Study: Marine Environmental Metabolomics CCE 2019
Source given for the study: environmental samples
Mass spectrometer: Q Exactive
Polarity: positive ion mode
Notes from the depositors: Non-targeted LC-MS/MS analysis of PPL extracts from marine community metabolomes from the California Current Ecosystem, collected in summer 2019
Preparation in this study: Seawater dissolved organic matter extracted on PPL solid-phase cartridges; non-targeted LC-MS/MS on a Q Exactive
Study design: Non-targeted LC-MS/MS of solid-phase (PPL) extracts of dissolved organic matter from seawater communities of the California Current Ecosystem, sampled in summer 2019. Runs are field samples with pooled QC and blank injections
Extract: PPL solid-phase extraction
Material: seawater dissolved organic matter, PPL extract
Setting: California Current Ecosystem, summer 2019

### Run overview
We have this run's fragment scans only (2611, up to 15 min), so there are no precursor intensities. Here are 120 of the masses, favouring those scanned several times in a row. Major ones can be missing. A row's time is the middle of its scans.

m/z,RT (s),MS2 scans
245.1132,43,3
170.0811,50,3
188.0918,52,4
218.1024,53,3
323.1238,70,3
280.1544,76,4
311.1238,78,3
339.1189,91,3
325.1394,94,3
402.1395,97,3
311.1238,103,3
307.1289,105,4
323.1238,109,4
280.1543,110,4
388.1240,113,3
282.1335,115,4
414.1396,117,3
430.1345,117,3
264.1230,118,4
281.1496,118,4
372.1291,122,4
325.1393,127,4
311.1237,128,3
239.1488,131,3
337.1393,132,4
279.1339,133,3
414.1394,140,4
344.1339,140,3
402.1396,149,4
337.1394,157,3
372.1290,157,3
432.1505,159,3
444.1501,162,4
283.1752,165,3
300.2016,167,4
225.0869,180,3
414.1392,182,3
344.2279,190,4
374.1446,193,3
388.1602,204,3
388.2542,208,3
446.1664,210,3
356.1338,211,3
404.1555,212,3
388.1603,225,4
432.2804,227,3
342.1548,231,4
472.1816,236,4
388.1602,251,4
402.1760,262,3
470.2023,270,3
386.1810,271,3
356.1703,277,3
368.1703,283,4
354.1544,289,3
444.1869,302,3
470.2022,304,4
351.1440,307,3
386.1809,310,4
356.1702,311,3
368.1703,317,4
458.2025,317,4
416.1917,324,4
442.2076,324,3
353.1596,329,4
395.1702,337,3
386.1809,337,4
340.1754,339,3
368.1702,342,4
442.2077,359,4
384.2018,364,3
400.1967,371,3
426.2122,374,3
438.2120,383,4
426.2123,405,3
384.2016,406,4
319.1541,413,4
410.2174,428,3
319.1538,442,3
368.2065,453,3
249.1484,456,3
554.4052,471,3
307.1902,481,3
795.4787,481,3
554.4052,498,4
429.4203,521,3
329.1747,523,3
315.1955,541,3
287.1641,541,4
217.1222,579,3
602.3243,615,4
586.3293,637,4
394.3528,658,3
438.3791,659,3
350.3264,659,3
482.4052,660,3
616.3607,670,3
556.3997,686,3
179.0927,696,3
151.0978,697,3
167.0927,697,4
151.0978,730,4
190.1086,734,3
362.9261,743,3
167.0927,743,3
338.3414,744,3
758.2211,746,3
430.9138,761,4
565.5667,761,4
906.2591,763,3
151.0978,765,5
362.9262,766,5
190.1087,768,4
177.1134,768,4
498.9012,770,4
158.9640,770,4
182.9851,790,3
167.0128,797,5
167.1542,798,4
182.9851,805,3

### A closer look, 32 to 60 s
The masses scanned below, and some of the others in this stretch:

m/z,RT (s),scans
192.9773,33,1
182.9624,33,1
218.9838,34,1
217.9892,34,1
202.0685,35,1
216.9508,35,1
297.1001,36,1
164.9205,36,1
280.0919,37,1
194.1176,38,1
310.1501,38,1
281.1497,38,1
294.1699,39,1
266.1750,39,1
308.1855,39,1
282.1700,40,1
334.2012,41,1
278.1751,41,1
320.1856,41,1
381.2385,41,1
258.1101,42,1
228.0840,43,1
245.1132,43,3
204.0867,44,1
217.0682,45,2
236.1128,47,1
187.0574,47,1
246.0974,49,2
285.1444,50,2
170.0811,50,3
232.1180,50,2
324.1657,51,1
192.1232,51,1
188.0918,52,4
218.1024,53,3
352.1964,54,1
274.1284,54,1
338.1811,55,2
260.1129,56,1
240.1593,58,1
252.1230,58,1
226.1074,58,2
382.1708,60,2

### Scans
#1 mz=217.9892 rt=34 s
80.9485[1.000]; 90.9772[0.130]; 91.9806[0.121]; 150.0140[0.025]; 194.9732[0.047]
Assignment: Likely inorganic or metal-containing ion.

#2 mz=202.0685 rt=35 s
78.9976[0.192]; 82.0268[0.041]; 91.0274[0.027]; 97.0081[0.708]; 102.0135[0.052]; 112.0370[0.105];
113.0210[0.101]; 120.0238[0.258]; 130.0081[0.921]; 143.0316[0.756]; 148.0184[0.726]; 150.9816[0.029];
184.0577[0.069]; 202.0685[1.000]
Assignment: Composition C6H13NNaO5+; not identified further. Much of the strong signal is not assigned to this ion.

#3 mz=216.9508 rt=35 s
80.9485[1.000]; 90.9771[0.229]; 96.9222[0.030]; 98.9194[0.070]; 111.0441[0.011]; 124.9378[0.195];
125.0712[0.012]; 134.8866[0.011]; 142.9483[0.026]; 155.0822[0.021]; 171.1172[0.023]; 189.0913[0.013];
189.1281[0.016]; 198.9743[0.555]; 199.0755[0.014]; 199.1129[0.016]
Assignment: Likely inorganic or metal-containing ion.

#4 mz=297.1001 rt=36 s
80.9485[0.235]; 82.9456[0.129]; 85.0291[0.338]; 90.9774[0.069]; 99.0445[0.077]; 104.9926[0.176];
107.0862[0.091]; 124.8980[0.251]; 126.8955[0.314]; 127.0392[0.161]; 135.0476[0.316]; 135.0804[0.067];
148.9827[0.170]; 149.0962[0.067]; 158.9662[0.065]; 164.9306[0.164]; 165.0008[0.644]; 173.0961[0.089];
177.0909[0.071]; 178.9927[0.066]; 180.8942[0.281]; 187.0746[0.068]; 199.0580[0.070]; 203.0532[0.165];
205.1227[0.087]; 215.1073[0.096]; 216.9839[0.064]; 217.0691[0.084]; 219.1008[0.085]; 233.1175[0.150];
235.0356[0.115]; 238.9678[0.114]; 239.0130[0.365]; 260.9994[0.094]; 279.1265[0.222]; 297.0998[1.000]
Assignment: Precursor loses C6H10O5 to 135.0476. By mass alone: 149.0962 C10H13O+, 135.0804 C9H11O+, 127.0392 C6H7O3+, 107.0862 C8H11+, 99.0445 C5H7O2+, 85.0291 C4H5O2+.

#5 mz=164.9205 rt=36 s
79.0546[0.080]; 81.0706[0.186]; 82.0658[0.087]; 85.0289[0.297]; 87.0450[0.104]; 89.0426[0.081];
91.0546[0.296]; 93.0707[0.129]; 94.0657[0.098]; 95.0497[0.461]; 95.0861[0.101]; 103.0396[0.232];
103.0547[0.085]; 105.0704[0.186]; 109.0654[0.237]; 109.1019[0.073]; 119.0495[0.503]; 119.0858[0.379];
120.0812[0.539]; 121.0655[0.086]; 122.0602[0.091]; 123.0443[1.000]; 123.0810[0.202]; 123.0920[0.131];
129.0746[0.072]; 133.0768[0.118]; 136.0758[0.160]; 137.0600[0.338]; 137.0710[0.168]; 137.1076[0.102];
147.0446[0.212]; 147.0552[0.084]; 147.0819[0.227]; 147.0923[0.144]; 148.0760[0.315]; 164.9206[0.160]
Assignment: No confident match or formula.

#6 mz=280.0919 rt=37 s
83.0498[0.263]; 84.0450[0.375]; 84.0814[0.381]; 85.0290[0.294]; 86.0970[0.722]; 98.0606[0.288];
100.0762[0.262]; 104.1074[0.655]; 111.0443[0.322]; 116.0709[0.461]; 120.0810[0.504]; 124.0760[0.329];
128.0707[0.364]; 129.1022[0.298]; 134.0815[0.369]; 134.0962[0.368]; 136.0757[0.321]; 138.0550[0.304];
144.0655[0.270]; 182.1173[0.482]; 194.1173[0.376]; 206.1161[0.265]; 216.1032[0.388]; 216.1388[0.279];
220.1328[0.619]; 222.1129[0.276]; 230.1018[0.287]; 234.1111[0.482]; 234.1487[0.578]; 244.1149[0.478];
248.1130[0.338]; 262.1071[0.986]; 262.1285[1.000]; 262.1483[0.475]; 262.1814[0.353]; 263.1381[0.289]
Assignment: Composition C8H20NNaO6P+; not identified further. This scan alone may not settle the call.

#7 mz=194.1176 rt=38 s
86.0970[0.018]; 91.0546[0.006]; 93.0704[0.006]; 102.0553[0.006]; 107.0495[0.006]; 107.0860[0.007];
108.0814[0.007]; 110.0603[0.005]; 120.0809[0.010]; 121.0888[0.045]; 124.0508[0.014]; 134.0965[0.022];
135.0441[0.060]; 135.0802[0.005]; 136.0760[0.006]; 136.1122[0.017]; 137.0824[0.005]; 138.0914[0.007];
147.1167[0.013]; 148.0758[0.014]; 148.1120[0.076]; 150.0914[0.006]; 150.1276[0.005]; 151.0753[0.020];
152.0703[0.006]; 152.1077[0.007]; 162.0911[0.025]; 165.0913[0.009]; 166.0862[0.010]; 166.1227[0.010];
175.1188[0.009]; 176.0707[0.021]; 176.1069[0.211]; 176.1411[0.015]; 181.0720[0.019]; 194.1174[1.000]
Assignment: C11H16NO2+; most likely C11H15NO2 as [M+H]+. No structure assigned.
Annotated peaks:
  194.1174 C11H16NO2+ precursor
  176.1069 C11H14NO+ (loss of H2O)
  166.1227 C10H16NO+ (loss of CO)
  166.0862 C9H12NO2+ (loss of C2H4)
  165.0913 C10H13O2+ (loss of CH3N)
  162.0911 C10H12NO+ (loss of CH4O)
  151.0753 C9H11O2+ (loss of C2H5N)
  148.1120 C10H14N+ (loss of CH2O2)
  148.0758 C9H10NO+ (loss of C2H6O)
  136.1122 C9H14N+ (loss of C2H2O2)
  135.0441 C8H7O2+ (loss of C3H9N)
  134.0965 C9H12N+ (loss of C2H4O2)
  121.0888 C8H11N+•
  120.0809 C8H10N+ (loss of C3H6O2)
  86.0970 C5H12N+ (loss of C6H4O2)

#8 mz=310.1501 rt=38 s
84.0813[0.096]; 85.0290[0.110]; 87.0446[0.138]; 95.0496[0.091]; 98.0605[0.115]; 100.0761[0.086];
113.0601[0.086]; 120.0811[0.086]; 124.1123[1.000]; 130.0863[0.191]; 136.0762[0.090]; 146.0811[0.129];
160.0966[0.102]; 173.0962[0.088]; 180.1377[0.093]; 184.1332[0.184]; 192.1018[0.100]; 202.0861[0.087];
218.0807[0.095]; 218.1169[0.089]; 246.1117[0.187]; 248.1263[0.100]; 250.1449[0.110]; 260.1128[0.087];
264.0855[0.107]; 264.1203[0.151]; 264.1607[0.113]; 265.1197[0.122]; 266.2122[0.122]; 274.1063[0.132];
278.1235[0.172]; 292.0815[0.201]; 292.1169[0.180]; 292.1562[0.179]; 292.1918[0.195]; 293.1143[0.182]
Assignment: C12H24NO8+; most likely C12H23NO8 as [M+H]+. No structure assigned. This scan alone may not settle the call.
Annotated peaks:
  278.1235 C11H20NO7+ (loss of CH4O)
  274.1063 C12H18O7+•
  260.1128 C11H18NO6+
  192.1018 C11H14NO2+
  184.1332 C10H18NO2+ (loss of C2H6O6)
  160.0966 C7H14NO3+ (loss of C5H10O5)
  146.0811 C6H12NO3+ (loss of C6H12O5)
  136.0762 C8H10NO+
  130.0863 C6H12NO2+ (loss of C6H12O6)
  124.1123 C8H14N+ (loss of C4H10O8)
  120.0811 C8H10N+
  113.0601 C6H9O2+ (loss of C6H15NO6)
  100.0761 C5H10NO+
  98.0605 C5H8NO+
  95.0496 C6H7O+
  87.0446 C4H7O2+
  85.0290 C4H5O2+
  84.0813 C5H10N+

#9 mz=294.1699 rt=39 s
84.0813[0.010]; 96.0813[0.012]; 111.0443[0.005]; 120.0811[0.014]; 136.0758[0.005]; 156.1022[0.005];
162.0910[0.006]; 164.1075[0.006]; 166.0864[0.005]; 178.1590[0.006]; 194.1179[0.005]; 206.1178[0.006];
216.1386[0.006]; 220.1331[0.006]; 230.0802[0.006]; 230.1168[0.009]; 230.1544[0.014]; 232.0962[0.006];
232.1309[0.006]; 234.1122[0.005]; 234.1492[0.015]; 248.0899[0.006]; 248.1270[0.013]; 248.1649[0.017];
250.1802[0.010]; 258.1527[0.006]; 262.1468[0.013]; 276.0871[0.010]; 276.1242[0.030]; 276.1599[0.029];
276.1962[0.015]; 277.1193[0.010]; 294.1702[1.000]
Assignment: Composition C16H24NO4+; not identified further.
Annotated peaks:
  294.1702 C16H24NO4+ precursor
  276.1599 C16H22NO3+ (loss of H2O)
  250.1802 C15H24NO2+ (loss of CO2)
  248.1649 C15H22NO2+ (loss of CH2O2)
  234.1492 C14H20NO2+ (loss of C2H4O2)
  230.1544 C15H20NO+ (loss of CH2O2 + H2O)
  220.1331 C13H18NO2+ (loss of C3H6O2)
  216.1386 C14H18NO+ (loss of C2H6O3)
  206.1178 C12H16NO2+ (loss of C4H8O2)
  194.1179 C11H16NO2+ (loss of C5H8O2)
  178.1590 C12H20N+ (loss of C4H4O4)
  166.0864 C9H12NO2+ (loss of C7H12O2)
  164.1075 C10H14NO+ (loss of C6H10O3)
  162.0910 C10H12NO+ (loss of C6H12O3)
  156.1022 C8H14NO2+ (loss of C8H10O2)
  136.0758 C8H10NO+ (loss of C8H14O3)
  120.0811 C8H10N+ (loss of C8H14O4)
  111.0443 C6H7O2+ (loss of C10H17NO2)
  96.0813 C6H10N+ (loss of C10H14O4)
  84.0813 C5H10N+

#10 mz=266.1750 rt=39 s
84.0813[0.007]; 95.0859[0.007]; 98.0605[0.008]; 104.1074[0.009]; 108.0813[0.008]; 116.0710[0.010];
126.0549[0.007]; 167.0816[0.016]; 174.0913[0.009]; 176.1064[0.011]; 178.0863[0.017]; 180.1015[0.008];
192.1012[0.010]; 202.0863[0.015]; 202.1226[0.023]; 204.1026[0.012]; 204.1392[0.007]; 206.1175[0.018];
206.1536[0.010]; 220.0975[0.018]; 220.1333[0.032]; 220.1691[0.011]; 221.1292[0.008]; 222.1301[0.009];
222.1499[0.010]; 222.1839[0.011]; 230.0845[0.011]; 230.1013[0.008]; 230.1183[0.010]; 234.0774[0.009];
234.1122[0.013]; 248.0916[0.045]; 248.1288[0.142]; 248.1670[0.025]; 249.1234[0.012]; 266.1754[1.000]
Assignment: Composition C15H24NO3+; not identified further.

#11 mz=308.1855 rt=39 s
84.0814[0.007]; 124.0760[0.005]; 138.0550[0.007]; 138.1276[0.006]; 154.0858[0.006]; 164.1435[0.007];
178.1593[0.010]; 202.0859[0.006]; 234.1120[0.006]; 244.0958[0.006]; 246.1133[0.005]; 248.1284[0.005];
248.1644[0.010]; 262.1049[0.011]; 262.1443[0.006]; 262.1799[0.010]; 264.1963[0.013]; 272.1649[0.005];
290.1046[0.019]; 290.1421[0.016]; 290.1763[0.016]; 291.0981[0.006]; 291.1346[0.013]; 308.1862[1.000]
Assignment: Ion formula probably C17H26NO4+.
Annotated peaks:
  308.1862 C17H26NO4+ precursor
  290.1763 C17H24NO3+ (loss of H2O)
  272.1649 C17H22NO2+ (loss of 2 H2O)
  264.1963 C16H26NO2+ (loss of CO2)
  262.1443 C15H20NO3+ (loss of C2H6O)
  248.1644 C15H22NO2+ (loss of C2H4O2)
  248.1284 C14H18NO3+ (loss of C3H8O)
  246.1133 C14H16NO3+
  178.1593 C12H20N+ (loss of C5H6O4)
  164.1435 C11H18N+ (loss of C6H8O4)
  154.0858 C8H12NO2+ (loss of C9H14O2)
  138.1276 C9H16N+ (loss of C8H10O4)
  138.0550 C7H8NO2+ (loss of C10H18O2)
  124.0760 C7H10NO+ (loss of C10H16O3)
  84.0814 C5H10N+

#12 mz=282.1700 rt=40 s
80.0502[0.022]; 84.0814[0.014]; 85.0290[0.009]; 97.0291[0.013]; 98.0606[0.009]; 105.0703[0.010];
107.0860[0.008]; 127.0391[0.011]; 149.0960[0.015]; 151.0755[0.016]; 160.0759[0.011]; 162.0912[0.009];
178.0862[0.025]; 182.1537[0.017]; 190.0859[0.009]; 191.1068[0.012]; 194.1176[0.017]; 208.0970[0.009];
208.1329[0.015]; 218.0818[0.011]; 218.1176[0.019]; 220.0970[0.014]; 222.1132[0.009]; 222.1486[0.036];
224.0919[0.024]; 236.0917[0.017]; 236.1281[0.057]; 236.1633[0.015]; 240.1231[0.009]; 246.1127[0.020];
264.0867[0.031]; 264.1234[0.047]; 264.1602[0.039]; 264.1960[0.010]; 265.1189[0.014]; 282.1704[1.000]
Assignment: C15H24NO4+; most likely C15H23NO4 as [M+H]+. No structure assigned.
Annotated peaks:
  282.1704 C15H24NO4+ precursor
  264.1602 C15H22NO3+ (loss of H2O)
  240.1231 C12H18NO4+ (loss of C3H6)
  236.1281 C13H18NO3+ (loss of C2H6O)
  224.0919 C11H14NO4+ (loss of C4H10)
  222.1132 C12H16NO3+ (loss of C3H8O)
  220.0970 C12H14NO3+
  218.1176 C13H16NO2+
  208.0970 C11H14NO3+ (loss of C4H10O)
  194.1176 C11H16NO2+ (loss of C4H8O2)
  191.1068 C12H15O2+ (loss of C3H9NO2)
  182.1537 C11H20NO+ (loss of C4H4O3)
  178.0862 C10H12NO2+ (loss of C5H12O2)
  162.0912 C10H12NO+ (loss of C5H12O3)
  151.0755 C9H11O2+ (loss of C6H13NO2)
  149.0960 C10H13O+ (loss of C5H11NO3)
  127.0391 C6H7O3+ (loss of C9H17NO)
  107.0860 C8H11+ (loss of C7H13NO4)
  105.0703 C8H9+ (loss of C7H15NO4)
  98.0606 C5H8NO+ (loss of C10H16O3)
  97.0291 C5H5O2+ (loss of C10H19NO2)
  85.0290 C4H5O2+ (loss of C11H19NO2)
  84.0814 C5H10N+ (loss of C10H14O4)
  80.0502 C5H6N+

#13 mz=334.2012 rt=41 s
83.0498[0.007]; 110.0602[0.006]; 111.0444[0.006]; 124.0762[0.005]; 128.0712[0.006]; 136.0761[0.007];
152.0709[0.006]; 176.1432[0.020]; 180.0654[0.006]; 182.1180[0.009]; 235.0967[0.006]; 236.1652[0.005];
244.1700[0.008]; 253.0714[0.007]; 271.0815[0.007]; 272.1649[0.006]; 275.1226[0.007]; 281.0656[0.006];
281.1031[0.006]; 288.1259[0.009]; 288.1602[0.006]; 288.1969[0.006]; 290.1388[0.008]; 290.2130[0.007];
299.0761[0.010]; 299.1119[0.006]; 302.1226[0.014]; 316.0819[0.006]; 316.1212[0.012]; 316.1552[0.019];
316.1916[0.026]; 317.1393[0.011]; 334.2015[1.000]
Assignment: Ion formula probably C19H28NO4+.
Annotated peaks:
  334.2015 C19H28NO4+ precursor
  316.1916 C19H26NO3+ (loss of H2O)
  290.2130 C18H28NO2+ (loss of CO2)
  290.1388 C16H20NO4+ (loss of C3H8)
  288.1969 C18H26NO2+ (loss of CH2O2)
  288.1602 C17H22NO3+ (loss of C2H6O)
  272.1649 C17H22NO2+ (loss of C2H6O2)
  244.1700 C16H22NO+ (loss of C3H6O3)
  236.1652 C14H22NO2+ (loss of C5H6O2)
  235.0967 C13H15O4+ (loss of C6H13N)
  182.1180 C10H16NO2+ (loss of C9H12O2)
  180.0654 C9H10NO3+ (loss of C10H18O)
  176.1432 C12H18N+ (loss of C7H10O4)
  152.0709 C8H10NO2+ (loss of C11H18O2)
  136.0761 C8H10NO+ (loss of C11H18O3)
  128.0712 C6H10NO2+
  124.0762 C7H10NO+
  111.0444 C6H7O2+
  110.0602 C6H8NO+
  83.0498 C5H7O+

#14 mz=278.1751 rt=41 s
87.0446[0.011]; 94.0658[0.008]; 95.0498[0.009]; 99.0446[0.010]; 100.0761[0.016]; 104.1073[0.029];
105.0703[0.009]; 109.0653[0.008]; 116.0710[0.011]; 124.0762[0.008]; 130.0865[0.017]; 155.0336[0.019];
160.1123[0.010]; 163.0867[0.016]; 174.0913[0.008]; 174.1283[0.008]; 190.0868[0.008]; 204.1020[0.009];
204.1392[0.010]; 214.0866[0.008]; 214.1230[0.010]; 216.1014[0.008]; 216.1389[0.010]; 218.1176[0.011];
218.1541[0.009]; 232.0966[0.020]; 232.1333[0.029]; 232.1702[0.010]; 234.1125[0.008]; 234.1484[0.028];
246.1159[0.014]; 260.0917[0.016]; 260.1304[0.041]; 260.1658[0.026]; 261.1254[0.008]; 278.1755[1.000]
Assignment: C16H24NO3+; most likely C16H23NO3 as [M+H]+. No structure assigned.
Annotated peaks:
  278.1755 C16H24NO3+ precursor
  260.1658 C16H22NO2+ (loss of H2O)
  234.1125 C13H16NO3+ (loss of C3H8)
  232.1702 C15H22NO+ (loss of CH2O2)
  232.1333 C14H18NO2+ (loss of C2H6O)
  218.1541 C14H20NO+ (loss of C2H4O2)
  218.1176 C13H16NO2+ (loss of C3H8O)
  216.1389 C14H18NO+ (loss of C2H6O2)
  214.1230 C14H16NO+
  204.1392 C13H18NO+ (loss of C3H6O2)
  204.1020 C12H14NO2+ (loss of C4H10O)
  190.0868 C11H12NO2+ (loss of C5H12O)
  174.1283 C12H16N+ (loss of C4H8O3)
  174.0913 C11H12NO+ (loss of C5H12O2)
  160.1123 C11H14N+ (loss of C5H10O3)
  130.0865 C6H12NO2+ (loss of C10H12O)
  124.0762 C7H10NO+ (loss of C9H14O2)
  116.0710 C5H10NO2+ (loss of C11H14O)
  109.0653 C7H9O+ (loss of C9H15NO2)
  105.0703 C8H9+ (loss of C8H15NO3)
  104.1073 C5H14NO+ (loss of C11H10O2)
  100.0761 C5H10NO+ (loss of C11H14O2)
  99.0446 C5H7O2+ (loss of C11H17NO)
  95.0498 C6H7O+ (loss of C10H17NO2)
  94.0658 C6H8N+ (loss of C10H16O3)
  87.0446 C4H7O2+ (loss of C12H17NO)

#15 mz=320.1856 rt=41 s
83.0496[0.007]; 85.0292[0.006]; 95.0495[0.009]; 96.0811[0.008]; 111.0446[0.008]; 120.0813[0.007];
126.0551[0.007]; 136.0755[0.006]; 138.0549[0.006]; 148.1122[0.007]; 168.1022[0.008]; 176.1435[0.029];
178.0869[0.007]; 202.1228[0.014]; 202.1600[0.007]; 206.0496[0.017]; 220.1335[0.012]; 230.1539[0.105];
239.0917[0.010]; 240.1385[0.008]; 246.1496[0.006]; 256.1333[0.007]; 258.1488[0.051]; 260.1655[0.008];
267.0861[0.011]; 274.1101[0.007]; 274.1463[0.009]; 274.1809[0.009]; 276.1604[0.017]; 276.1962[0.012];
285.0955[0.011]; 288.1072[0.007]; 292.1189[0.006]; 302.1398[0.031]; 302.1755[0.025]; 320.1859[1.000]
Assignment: Ion formula probably C18H26NO4+.
Annotated peaks:
  320.1859 C18H26NO4+ precursor
  302.1755 C18H24NO3+ (loss of H2O)
  276.1962 C17H26NO2+ (loss of CO2)
  276.1604 C16H22NO3+ (loss of C2H4O)
  274.1809 C17H24NO2+ (loss of CH2O2)
  260.1655 C16H22NO2+ (loss of C2H4O2)
  258.1488 C16H20NO2+ (loss of C2H6O2)
  256.1333 C16H18NO2+
  246.1496 C15H20NO2+ (loss of C3H6O2)
  240.1385 C16H18NO+
  230.1539 C15H20NO+ (loss of C3H6O3)
  220.1335 C13H18NO2+ (loss of C5H8O2)
  202.1600 C14H20N+ (loss of C4H6O4)
  202.1228 C13H16NO+ (loss of C5H10O3)
  178.0869 C10H12NO2+ (loss of C8H14O2)
  176.1435 C12H18N+ (loss of C6H8O4)
  168.1022 C9H14NO2+ (loss of C9H12O2)
  148.1122 C10H14N+ (loss of C8H12O4)
  138.0549 C7H8NO2+ (loss of C11H18O2)
  136.0755 C8H10NO+ (loss of C10H16O3)
  126.0551 C6H8NO2+ (loss of C12H18O2)
  120.0813 C8H10N+
  111.0446 C6H7O2+
  96.0811 C6H10N+
  95.0495 C6H7O+
  85.0292 C4H5O2+
  83.0496 C5H7O+

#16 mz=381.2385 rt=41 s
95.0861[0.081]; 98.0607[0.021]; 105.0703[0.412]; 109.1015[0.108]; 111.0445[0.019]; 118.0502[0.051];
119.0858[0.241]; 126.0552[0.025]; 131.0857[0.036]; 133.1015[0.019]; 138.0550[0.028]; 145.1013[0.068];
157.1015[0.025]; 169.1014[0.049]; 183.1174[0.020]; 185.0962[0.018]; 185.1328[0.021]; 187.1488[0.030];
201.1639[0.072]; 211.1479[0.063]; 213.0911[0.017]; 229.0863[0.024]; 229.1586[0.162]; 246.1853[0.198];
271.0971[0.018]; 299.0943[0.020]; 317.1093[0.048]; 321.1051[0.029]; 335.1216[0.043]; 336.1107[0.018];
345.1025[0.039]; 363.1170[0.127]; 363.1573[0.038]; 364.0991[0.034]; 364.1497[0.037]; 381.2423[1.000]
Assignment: By mass alone: 169.1014 C13H13+, 157.1015 C12H13+, 138.0550 C7H8NO2+, 131.0857 C10H11+, 126.0552 C6H8NO2+, 119.0858 C9H11+, 118.0502 C4H8NO3+, 109.1015 C8H13+, 105.0703 C8H9+, 98.0607 C5H8NO+, 95.0861 C7H11+. Formula candidates: C20H33N2O5+ 0.48.

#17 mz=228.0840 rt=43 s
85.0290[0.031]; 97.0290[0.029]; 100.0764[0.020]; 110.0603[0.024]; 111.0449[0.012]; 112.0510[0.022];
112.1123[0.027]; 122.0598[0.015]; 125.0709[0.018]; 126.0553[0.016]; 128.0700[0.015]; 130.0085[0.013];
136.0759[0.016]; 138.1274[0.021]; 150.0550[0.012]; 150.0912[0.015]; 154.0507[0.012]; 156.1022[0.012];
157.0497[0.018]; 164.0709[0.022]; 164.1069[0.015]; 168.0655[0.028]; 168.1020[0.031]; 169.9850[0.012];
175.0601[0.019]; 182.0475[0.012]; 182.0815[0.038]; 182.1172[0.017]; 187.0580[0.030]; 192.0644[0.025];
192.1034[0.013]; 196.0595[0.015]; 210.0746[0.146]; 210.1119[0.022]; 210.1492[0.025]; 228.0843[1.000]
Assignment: C8H15NNaO5+; most likely C8H15NO5 as [M+Na]+. No structure assigned.
Annotated peaks:
  228.0843 C8H15NNaO5+ precursor
  210.0746 C8H13NNaO4+ (loss of H2O)
  196.0595 C7H11NNaO4+ (loss of CH4O)
  187.0580 C6H12NaO5+ (loss of C2H3N)
  175.0601 C7H11O5+ (loss of CH4NNa)
  168.0655 C8H10NO3+
  157.0497 C7H9O4+
  154.0507 C7H8NO3+
  150.0550 C8H8NO2+
  136.0759 C8H10NO+
  126.0553 C6H8NO2+
  122.0598 C7H8NO+
  111.0449 C6H7O2+
  110.0603 C6H8NO+
  100.0764 C5H10NO+ (loss of C3H5NaO4)
  97.0290 C5H5O2+
  85.0290 C4H5O2+ (loss of C4H10NNaO3)

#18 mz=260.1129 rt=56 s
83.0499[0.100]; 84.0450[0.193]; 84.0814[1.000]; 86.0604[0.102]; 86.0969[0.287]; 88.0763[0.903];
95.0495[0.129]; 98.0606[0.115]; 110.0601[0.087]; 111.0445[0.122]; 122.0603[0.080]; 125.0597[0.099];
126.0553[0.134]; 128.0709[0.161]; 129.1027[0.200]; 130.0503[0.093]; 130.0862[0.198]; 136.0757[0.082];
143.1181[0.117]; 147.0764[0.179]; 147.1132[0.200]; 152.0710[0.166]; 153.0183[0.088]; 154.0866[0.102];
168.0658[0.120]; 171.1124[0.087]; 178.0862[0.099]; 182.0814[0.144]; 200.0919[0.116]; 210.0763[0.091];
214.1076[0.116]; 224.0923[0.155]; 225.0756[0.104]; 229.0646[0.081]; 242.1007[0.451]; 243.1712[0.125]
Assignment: Composition C11H18NO6+; not identified further.
Annotated peaks:
  225.0756 C11H13O5+ (loss of H2O + NH3)
  224.0923 C11H14NO4+ (loss of 2 H2O)
  214.1076 C10H16NO4+ (loss of CH2O2)
  210.0763 C10H12NO4+
  200.0919 C9H14NO4+ (loss of C2H4O2)
  182.0814 C9H12NO3+ (loss of C2H6O3)
  178.0862 C10H12NO2+
  168.0658 C8H10NO3+ (loss of C3H8O3)
  154.0866 C8H12NO2+ (loss of C3H6O4)
  152.0710 C8H10NO2+ (loss of C3H8O4)
  136.0757 C8H10NO+ (loss of C3H8O5)
  130.0862 C6H12NO2+ (loss of C5H6O4)
  130.0503 C5H8NO3+ (loss of C6H10O3)
  128.0709 C6H10NO2+ (loss of C5H8O4)
  126.0553 C6H8NO2+ (loss of C5H10O4)
  125.0597 C7H9O2+ (loss of C4H9NO4)
  122.0603 C7H8NO+ (loss of C4H10O5)
  111.0445 C6H7O2+ (loss of C5H11NO4)
  110.0601 C6H8NO+ (loss of C5H10O5)
  98.0606 C5H8NO+ (loss of C6H10O5)
  95.0495 C6H7O+ (loss of C5H11NO5)
  88.0763 C4H10NO+ (loss of C7H8O5)
  86.0969 C5H12N+ (loss of C6H6O6)
  86.0604 C4H8NO+ (loss of C7H10O5)
  84.0814 C5H10N+ (loss of C6H8O6)
  84.0450 C4H6NO+ (loss of C7H12O5)
  83.0499 C5H7O+ (loss of C6H11NO5)

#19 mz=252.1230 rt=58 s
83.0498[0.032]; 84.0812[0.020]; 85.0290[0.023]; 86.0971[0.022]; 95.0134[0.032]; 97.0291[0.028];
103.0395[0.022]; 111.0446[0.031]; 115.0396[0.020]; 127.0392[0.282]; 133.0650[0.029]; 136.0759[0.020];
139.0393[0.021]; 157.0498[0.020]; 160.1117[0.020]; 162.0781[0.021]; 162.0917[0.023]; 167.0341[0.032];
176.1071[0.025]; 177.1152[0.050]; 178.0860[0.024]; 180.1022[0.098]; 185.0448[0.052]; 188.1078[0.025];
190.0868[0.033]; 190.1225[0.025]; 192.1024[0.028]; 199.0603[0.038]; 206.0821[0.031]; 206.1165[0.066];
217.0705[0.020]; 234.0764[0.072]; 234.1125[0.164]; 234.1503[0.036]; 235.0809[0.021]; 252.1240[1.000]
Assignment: Composition C13H18NO4+; not identified further.
Annotated peaks:
  252.1240 C13H18NO4+ precursor
  234.1125 C13H16NO3+ (loss of H2O)
  206.0821 C11H12NO3+ (loss of C2H6O)
  192.1024 C11H14NO2+ (loss of C2H4O2)
  190.1225 C12H16NO+ (loss of CH2O3)
  190.0868 C11H12NO2+ (loss of C2H6O2)
  188.1078 C12H14NO+ (loss of CH2O2 + H2O)
  180.1022 C10H14NO2+ (loss of C3H4O2)
  178.0860 C10H12NO2+ (loss of C3H6O2)
  177.1152 C11H15NO+•
  176.1071 C11H14NO+ (loss of C2H4O3)
  167.0341 C8H7O4+ (loss of C5H11N)
  162.0917 C10H12NO+ (loss of C3H6O3)
  160.1117 C11H14N+ (loss of C2H4O4)
  157.0498 C7H9O4+ (loss of C6H9N)
  139.0393 C7H7O3+ (loss of C6H11NO)
  136.0759 C8H10NO+ (loss of C5H8O3)
  133.0650 C9H9O+ (loss of C4H9NO3)
  127.0392 C6H7O3+ (loss of C7H11NO)
  115.0396 C5H7O3+ (loss of C8H11NO)
  111.0446 C6H7O2+ (loss of C7H11NO2)
  103.0395 C4H7O3+ (loss of C9H11NO)
  97.0291 C5H5O2+ (loss of C8H13NO2)
  95.0134 C5H3O2+ (loss of C8H15NO2)
  86.0971 C5H12N+ (loss of C8H6O4)
  85.0290 C4H5O2+ (loss of C9H13NO2)
  84.0812 C5H10N+ (loss of C8H8O4)
  83.0498 C5H7O+ (loss of C8H11NO3)

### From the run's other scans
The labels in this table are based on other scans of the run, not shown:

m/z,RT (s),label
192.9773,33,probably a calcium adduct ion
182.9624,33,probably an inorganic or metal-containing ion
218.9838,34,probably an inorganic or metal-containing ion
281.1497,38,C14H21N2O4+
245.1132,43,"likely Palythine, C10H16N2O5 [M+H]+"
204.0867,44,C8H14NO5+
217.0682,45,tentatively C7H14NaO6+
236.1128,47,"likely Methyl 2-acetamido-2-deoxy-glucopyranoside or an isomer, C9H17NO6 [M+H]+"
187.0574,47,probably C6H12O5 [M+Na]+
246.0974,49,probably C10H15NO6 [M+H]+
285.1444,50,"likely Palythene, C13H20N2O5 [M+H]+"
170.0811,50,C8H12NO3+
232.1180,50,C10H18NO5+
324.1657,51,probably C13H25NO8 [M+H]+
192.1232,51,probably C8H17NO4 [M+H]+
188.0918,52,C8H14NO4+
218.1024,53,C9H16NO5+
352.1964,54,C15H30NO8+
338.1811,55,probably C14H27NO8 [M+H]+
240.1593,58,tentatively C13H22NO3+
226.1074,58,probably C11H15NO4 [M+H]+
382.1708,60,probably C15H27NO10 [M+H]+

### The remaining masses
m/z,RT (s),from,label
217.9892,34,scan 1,probably an inorganic or metal-containing ion
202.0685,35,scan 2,probably C6H13NNaO5+ (the spectrum may be mixed)
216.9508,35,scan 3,probably an inorganic or metal-containing ion
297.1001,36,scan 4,unknown
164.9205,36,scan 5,unknown
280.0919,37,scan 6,probably C8H20NNaO6P+
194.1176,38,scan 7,probably C11H15NO2 [M+H]+
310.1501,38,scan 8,probably C12H23NO8 [M+H]+
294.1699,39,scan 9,C16H24NO4+
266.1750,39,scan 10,probably C15H24NO3+
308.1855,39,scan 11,tentatively C17H26NO4+
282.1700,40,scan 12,probably C15H23NO4 [M+H]+
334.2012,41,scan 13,tentatively C19H28NO4+
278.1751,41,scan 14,probably C16H23NO3 [M+H]+
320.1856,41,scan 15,tentatively C18H26NO4+
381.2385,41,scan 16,unknown
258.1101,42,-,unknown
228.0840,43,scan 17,probably C8H15NO5 [M+Na]+
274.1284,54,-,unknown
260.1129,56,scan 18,C11H18NO6+
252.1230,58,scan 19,C13H18NO4+